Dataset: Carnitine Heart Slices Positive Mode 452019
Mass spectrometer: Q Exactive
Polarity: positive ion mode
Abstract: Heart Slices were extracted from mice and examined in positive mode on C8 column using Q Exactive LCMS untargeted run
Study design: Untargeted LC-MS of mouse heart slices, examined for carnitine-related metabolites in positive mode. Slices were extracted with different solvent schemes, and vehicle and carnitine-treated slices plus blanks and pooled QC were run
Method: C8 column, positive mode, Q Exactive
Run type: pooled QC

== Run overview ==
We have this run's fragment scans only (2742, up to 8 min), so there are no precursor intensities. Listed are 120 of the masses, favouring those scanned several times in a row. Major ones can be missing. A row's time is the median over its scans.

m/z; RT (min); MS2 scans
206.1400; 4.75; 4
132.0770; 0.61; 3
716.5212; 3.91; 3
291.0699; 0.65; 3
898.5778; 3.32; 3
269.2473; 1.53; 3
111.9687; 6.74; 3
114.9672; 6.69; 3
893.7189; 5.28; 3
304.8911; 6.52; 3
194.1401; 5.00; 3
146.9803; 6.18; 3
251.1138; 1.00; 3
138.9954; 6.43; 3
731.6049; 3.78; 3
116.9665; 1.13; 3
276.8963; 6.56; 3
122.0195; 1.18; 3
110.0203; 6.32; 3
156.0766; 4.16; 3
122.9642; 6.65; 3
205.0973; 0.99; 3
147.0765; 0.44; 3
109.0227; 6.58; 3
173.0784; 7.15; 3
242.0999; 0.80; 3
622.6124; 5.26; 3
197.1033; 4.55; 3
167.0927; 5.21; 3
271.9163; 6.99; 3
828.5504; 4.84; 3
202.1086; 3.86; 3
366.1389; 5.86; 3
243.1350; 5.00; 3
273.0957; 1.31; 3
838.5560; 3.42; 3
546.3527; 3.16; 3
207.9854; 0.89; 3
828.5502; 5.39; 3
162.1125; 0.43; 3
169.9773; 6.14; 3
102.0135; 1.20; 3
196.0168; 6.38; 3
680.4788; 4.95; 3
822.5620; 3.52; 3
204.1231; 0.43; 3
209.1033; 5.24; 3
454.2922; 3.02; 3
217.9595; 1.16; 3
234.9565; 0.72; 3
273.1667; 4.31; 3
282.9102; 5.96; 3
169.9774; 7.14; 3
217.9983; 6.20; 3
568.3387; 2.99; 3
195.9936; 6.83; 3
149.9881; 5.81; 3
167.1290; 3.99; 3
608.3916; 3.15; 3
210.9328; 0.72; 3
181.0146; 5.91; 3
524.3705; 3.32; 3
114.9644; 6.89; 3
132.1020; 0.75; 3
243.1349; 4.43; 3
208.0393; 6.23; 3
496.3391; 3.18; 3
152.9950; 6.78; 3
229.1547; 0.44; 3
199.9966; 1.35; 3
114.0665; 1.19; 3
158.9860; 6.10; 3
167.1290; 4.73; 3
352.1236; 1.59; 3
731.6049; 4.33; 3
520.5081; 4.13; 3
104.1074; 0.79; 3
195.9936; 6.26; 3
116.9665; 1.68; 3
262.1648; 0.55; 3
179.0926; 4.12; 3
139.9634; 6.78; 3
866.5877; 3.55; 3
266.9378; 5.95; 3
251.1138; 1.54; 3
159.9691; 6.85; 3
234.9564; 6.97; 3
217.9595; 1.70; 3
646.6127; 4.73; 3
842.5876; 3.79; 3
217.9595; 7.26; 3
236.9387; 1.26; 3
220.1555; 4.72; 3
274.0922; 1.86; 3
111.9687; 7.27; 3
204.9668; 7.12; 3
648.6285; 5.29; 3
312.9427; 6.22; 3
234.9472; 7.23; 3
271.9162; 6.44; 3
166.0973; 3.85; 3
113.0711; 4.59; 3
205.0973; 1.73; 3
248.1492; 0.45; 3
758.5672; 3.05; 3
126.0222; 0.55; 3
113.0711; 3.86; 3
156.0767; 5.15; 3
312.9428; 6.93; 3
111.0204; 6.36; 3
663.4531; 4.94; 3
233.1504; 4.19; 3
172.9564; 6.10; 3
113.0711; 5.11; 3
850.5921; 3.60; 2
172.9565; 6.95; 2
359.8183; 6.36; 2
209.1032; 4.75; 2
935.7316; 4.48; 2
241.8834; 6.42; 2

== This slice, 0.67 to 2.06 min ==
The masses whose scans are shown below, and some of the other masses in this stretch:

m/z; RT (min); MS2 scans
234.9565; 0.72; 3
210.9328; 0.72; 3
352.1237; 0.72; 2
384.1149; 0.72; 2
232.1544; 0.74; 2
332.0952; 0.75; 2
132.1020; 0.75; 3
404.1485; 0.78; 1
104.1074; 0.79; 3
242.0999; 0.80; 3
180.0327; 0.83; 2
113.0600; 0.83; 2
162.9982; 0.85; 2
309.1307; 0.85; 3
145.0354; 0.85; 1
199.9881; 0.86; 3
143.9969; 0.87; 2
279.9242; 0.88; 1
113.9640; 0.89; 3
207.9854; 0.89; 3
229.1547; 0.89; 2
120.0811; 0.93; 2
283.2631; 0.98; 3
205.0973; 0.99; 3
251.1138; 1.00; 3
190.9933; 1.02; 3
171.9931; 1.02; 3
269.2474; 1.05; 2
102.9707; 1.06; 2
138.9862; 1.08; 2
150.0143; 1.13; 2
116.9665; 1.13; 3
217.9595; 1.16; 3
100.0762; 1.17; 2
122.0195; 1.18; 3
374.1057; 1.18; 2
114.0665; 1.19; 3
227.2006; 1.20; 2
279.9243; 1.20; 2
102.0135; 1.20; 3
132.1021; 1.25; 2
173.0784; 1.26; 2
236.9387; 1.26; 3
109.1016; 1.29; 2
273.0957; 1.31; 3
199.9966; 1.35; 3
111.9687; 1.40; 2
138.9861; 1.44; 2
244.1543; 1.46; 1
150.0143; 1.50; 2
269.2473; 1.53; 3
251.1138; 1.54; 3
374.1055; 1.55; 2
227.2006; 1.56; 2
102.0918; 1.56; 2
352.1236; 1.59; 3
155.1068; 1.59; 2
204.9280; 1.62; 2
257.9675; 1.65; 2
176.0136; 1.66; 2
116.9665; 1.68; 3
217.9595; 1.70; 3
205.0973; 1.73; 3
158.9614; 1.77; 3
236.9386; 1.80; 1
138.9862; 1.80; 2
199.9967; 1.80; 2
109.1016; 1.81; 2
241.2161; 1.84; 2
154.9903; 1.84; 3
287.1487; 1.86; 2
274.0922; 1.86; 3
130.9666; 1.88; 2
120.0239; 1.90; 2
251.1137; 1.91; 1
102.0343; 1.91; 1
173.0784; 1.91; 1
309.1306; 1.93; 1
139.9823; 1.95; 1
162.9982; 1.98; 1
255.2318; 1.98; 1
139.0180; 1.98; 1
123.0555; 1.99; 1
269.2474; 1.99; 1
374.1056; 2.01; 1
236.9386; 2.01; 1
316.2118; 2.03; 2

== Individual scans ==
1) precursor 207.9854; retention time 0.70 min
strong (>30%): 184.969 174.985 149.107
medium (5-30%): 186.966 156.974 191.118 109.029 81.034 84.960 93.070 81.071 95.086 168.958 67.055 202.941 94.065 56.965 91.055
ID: Reads as inorganic or metal-containing ion. A better scan would help confirm this.

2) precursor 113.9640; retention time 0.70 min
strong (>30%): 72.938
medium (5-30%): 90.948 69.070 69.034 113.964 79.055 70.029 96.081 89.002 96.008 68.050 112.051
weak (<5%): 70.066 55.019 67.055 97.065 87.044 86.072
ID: Reads as iron adduct ion (FeC2H4NO+). A better scan would help confirm this.

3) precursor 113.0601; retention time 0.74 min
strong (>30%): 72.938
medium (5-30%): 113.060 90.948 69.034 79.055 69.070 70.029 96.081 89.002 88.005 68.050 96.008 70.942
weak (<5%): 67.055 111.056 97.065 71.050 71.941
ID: The ion is C6H9O2+. Possibly formed in the source.

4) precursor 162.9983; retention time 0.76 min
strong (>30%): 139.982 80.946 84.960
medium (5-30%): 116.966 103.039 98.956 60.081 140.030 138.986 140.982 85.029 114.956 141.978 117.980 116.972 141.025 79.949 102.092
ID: Reads as inorganic or metal-containing ion.

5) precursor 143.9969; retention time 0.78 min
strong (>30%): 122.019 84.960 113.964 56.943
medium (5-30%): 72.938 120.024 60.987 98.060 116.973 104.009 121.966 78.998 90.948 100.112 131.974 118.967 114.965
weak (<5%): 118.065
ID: Reads as inorganic or metal-containing ion. A better scan would help confirm this.

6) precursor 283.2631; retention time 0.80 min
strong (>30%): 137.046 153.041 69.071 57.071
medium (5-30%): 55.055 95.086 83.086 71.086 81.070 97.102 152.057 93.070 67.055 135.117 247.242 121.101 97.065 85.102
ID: The ion is C18H35O2+.
Peak assignments: 55.055 C4H7+; 57.071 C4H9+; 67.055 C5H7+; 69.071 C5H9+; 71.086 C5H11+; 81.070 C6H9+; 83.086 C6H11+; 85.102 C6H13+; 93.070 C7H9+; 95.086 C7H11+; 97.065 C6H9O+; 97.102 C7H13+; 121.101 C9H13+; 135.117 C10H15+; 247.242 C18H31+ (loss of 2 H2O)

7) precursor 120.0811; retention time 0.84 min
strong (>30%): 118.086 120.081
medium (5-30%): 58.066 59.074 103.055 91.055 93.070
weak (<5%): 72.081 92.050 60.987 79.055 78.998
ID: The ion is C8H10N+.

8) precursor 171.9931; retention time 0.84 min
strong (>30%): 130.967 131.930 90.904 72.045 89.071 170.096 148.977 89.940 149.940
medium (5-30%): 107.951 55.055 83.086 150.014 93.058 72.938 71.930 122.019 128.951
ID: Reads as inorganic or metal-containing ion.

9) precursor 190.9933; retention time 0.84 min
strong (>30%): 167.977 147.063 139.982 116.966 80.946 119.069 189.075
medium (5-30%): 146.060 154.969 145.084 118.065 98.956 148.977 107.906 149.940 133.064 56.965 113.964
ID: Reads as inorganic or metal-containing ion.

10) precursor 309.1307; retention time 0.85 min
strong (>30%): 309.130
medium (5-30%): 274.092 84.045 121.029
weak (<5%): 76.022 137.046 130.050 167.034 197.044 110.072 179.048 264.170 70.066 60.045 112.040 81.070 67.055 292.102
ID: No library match. No formula scored well. Low-mass fragments fit 137.046 C5H5N4O+, 130.050 C5H8NO3+, 112.040 C5H6NO2+, 110.072 C5H8N3+, 84.045 C4H6NO+, 81.070 C6H9+, 70.066 C4H8N+, 67.055 C5H7+, 60.045 C2H6NO+.

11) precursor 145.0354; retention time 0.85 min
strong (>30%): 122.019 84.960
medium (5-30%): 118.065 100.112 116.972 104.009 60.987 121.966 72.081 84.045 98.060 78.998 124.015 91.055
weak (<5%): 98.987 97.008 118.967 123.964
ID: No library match. No formula scored well. Low-mass fragments fit 84.045 C4H6NO+.

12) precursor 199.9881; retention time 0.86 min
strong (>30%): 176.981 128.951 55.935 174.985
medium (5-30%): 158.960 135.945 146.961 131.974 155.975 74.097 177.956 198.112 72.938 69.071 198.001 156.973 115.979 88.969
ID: Reads as inorganic or metal-containing ion.

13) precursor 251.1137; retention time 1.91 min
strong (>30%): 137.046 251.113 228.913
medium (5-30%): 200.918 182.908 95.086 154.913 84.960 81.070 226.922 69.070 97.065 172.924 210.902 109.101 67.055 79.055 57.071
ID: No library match. No formula scored well. Low-mass fragments fit 109.101 C8H13+, 97.065 C6H9O+, 81.070 C6H9+, 69.070 C5H9+, 67.055 C5H7+, 57.071 C4H9+.

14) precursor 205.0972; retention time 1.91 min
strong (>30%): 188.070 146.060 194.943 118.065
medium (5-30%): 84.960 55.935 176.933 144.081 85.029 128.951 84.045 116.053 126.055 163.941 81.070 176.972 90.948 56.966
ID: C11H13N2O2+; most likely C11H12N2O2 as [M+H]+. No structure assigned.
Peak assignments: 81.070 C6H9+; 84.045 C4H6NO+; 85.029 C4H5O2+; 118.065 C8H8N+ (loss of C3H5NO2); 126.055 C6H8NO2+ (loss of C5H5N); 144.081 C10H10N+ (loss of CH3NO2); 146.060 C9H8NO+ (loss of C2H5NO); 188.070 C11H10NO2+ (loss of NH3)
Chance of each structure for C11H12N2O2 [M+H]+: Tryptophan, NC(Cc1c[nH]c2ccccc12)C(=O)O, p=0.38; not listed, p=0.62

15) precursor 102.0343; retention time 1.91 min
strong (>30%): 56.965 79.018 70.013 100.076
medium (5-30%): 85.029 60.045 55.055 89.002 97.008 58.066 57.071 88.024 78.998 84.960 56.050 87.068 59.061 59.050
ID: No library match. No formula scored well.

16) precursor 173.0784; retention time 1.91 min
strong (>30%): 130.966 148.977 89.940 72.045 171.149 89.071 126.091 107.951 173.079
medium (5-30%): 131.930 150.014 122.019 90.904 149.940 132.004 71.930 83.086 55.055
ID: Tentative composition C6H14NaO4+. This spectrum alone may not be enough to confirm it. Much of the strong signal is not assigned to this ion.

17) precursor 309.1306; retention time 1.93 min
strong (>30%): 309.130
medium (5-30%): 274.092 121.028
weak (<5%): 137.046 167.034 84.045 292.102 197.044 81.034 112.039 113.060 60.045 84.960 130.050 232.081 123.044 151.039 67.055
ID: Tentative composition C14H22NaO6+. Another ion of the same compound would help confirm this.
Peak assignments: 67.055 C5H7+; 81.034 C5H5O+; 113.060 C6H9O2+; 121.028 C7H5O2+; 123.044 C7H7O2+; 137.046 C4H9O5+; 151.039 C8H7O3+; 167.034 C8H7O4+; 197.044 C9H9O5+; 309.130 C14H22NaO6+ (precursor)

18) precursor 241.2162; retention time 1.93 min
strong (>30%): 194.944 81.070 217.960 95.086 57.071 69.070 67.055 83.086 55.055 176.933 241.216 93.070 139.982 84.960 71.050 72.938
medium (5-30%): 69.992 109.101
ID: The ion is C15H29O2+.
Peak assignments: 55.055 C4H7+; 57.071 C4H9+; 67.055 C5H7+; 69.070 C5H9+; 71.050 C4H7O+; 81.070 C6H9+; 83.086 C6H11+; 93.070 C7H9+; 95.086 C7H11+; 109.101 C8H13+; 241.216 C15H29O2+ (precursor)

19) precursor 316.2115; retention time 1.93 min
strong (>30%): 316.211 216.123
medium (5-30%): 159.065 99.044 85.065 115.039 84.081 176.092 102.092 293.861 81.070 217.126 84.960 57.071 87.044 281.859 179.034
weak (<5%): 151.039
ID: Tentatively COC(=O)CCC(=O)OCCN1C(C)(C)CC(O)CC1(C)C or a related isomer (C16H29NO5, [M+H]+).
Peak assignments: 57.071 C4H9+; 81.070 C6H9+; 84.081 C5H10N+; 85.065 C5H9O+; 87.044 C4H7O2+; 99.044 C5H7O2+; 102.092 C5H12NO+; 115.039 C5H7O3+; 151.039 C8H7O3+; 159.065 C7H11O4+; 176.092 C7H14NO4+; 216.123 C10H18NO4+; 316.211 C16H30NO5+ (precursor)
Chance of each structure for C16H29NO5 [M+H]+: COC(=O)CCC(=O)OCCN1C(C)(C)CC(O)CC1(C)C, p=0.25; C=C(CC(=O)OC)OOCCN1C(C)(C)CC(O)CC1(C)C, p=0.07; CC1(C)CC(O)CC(C)(C)N1CCOC(=O)CCCC(=O)O (in silico), p=0.03; not listed, p=0.65

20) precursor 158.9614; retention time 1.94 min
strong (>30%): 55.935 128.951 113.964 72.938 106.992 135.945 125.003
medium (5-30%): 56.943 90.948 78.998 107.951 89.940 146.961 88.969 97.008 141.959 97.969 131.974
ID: Reads as salt cluster ion.

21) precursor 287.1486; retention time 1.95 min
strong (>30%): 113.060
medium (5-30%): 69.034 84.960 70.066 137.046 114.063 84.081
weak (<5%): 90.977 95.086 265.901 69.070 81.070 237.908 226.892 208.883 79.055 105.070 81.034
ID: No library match. No formula scored well. Low-mass fragments fit 113.060 C6H9O2+, 84.081 C5H10N+, 70.066 C4H8N+, 69.034 C4H5O+.

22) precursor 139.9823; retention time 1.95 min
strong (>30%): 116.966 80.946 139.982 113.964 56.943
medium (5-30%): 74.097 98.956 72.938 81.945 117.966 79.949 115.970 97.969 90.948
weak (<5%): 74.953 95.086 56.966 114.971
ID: Reads as inorganic or metal-containing ion.

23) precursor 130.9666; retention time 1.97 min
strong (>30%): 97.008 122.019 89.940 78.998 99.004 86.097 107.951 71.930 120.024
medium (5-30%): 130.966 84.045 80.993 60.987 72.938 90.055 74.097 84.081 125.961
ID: Reads as iron adduct ion (FeC2H5NO2+). A better scan would help confirm this.

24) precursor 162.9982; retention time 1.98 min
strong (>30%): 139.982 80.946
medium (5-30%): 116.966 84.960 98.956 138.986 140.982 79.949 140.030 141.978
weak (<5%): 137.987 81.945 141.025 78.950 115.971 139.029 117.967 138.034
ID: Reads as inorganic or metal-containing ion.

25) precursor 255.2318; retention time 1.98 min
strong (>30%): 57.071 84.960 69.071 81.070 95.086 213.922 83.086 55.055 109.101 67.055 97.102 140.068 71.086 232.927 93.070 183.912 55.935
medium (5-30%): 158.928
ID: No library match. No formula scored well. Low-mass fragments fit 109.101 C8H13+, 97.102 C7H13+, 95.086 C7H11+, 83.086 C6H11+, 81.070 C6H9+, 71.086 C5H11+, 69.071 C5H9+, 67.055 C5H7+, 57.071 C4H9+, 55.055 C4H7+.

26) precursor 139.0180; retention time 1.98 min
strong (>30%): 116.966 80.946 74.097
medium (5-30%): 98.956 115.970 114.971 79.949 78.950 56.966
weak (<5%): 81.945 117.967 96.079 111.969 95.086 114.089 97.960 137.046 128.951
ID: Reads as inorganic or metal-containing ion.

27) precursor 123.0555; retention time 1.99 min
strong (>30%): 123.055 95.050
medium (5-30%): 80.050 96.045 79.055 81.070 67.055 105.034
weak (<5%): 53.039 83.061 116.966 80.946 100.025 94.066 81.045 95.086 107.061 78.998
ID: The ion is C6H7N2O+.

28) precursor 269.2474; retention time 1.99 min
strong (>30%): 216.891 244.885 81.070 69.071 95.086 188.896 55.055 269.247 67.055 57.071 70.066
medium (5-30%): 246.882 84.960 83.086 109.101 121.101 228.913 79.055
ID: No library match. No formula scored well. Low-mass fragments fit 109.101 C8H13+, 95.086 C7H11+, 83.086 C6H11+, 81.070 C6H9+, 69.071 C5H9+, 67.055 C5H7+, 57.071 C4H9+, 55.055 C4H7+.

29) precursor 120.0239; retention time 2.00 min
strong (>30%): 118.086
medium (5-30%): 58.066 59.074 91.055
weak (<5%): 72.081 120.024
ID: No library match. No formula scored well.

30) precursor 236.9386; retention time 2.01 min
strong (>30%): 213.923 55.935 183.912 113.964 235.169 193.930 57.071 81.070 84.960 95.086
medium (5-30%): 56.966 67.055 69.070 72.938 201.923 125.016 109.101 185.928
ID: Reads as inorganic or metal-containing ion. A better scan would help confirm this.

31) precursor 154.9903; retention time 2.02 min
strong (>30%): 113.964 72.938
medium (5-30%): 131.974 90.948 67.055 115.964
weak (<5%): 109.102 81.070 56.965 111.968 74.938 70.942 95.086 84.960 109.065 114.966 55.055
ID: Reads as iron adduct ion (FeC4H7N2O+).

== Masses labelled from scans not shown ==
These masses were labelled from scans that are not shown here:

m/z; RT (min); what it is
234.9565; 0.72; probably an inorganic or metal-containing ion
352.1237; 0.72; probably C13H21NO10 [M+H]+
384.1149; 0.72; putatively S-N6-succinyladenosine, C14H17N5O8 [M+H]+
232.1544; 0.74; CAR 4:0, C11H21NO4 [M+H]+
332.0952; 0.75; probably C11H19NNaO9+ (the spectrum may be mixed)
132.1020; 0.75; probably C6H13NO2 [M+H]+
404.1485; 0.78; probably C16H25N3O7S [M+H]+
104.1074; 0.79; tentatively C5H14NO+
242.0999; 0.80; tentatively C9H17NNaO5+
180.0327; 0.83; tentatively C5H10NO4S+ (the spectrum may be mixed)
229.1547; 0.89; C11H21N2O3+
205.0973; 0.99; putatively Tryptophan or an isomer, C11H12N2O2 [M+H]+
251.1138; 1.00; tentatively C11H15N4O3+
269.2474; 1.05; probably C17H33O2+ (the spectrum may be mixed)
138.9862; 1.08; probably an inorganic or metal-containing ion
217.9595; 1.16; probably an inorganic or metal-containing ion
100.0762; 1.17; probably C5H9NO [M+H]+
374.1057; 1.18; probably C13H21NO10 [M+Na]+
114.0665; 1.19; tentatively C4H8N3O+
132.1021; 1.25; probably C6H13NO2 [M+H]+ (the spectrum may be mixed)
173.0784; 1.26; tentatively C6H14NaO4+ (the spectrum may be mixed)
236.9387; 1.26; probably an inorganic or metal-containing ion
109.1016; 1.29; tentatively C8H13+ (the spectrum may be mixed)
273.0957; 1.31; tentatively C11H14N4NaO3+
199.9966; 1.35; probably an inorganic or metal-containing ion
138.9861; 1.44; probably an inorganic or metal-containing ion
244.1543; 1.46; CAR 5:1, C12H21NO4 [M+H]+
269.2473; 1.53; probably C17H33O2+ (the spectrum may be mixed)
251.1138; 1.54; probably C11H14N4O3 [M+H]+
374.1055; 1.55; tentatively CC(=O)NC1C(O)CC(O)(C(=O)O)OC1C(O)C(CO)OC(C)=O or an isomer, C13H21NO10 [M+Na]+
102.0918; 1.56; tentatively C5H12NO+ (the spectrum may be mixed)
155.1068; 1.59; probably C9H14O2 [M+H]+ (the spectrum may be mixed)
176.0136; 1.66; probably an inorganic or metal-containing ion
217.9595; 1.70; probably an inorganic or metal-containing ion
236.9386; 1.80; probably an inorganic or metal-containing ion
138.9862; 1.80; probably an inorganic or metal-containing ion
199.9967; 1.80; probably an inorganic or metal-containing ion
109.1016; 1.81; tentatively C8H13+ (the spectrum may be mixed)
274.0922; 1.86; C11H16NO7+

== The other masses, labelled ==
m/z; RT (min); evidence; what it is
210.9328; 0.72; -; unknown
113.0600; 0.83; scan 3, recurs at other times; probably C6H9O2+ (perhaps background, or a peak's tail)
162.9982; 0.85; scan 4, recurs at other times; probably an inorganic or metal-containing ion (perhaps background, or a peak's tail)
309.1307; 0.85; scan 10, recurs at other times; unknown (perhaps background, or a peak's tail)
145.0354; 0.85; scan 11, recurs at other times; unknown (perhaps background, or a peak's tail)
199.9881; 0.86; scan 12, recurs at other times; probably an inorganic or metal-containing ion (perhaps background, or a peak's tail)
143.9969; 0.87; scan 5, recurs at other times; probably an inorganic or metal-containing ion (perhaps background, or a peak's tail)
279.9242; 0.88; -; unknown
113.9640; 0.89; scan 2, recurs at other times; probably an iron adduct ion (perhaps background, or a peak's tail)
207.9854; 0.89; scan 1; probably an inorganic or metal-containing ion
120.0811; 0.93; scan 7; probably C8H10N+
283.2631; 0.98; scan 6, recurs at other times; C18H35O2+ (perhaps background, or a peak's tail)
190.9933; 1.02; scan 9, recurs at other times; probably an inorganic or metal-containing ion (perhaps background, or a peak's tail)
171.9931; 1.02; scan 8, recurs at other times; probably an inorganic or metal-containing ion (perhaps background, or a peak's tail)
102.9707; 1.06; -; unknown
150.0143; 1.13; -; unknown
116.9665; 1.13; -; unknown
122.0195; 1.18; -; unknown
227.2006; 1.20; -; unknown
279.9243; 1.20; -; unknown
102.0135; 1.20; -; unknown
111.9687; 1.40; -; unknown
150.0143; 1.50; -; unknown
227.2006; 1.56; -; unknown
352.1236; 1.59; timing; probably [M+H]+ of the molecule that gives 374.1055 (C13H21NO10)
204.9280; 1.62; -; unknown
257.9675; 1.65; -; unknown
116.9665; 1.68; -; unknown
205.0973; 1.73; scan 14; probably C11H12N2O2 [M+H]+
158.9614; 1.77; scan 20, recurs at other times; probably a salt cluster ion (perhaps background, or a peak's tail)
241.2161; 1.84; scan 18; C15H29O2+
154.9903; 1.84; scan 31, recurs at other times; probably an iron adduct ion (perhaps background, or a peak's tail)
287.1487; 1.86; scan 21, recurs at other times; unknown (perhaps background, or a peak's tail)
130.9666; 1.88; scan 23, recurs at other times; probably an iron adduct ion (perhaps background, or a peak's tail)
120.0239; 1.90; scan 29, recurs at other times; unknown (perhaps background, or a peak's tail)
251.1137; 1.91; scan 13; unknown
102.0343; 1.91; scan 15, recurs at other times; unknown (perhaps background, or a peak's tail)
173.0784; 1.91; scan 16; tentatively C6H14NaO4+ (the spectrum may be mixed)
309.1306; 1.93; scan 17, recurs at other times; tentatively C14H22NaO6+ (perhaps background, or a peak's tail)
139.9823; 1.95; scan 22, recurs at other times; probably an inorganic or metal-containing ion (perhaps background, or a peak's tail)
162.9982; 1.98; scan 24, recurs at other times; probably an inorganic or metal-containing ion (perhaps background, or a peak's tail)
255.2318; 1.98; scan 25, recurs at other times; unknown (perhaps background, or a peak's tail)
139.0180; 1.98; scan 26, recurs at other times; probably an inorganic or metal-containing ion (perhaps background, or a peak's tail)
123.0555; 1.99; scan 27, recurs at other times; probably C6H7N2O+ (perhaps background, or a peak's tail)
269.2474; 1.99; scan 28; unknown
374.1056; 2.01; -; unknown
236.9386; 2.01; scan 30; probably an inorganic or metal-containing ion
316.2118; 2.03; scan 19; tentatively COC(=O)CCC(=O)OCCN1C(C)(C)CC(O)CC1(C)C or an isomer, C16H29NO5 [M+H]+, usually a lab contaminant

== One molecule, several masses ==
- At 1.55 min, 2 masses probably come from one molecule, tentatively CC(=O)NC1C(O)CC(O)(C(=O)O)OC1C(O)C(CO)OC(C)=O or an isomer (C13H21NO10): 374.1055 [M+Na]+ and 352.1236 [M+H]+.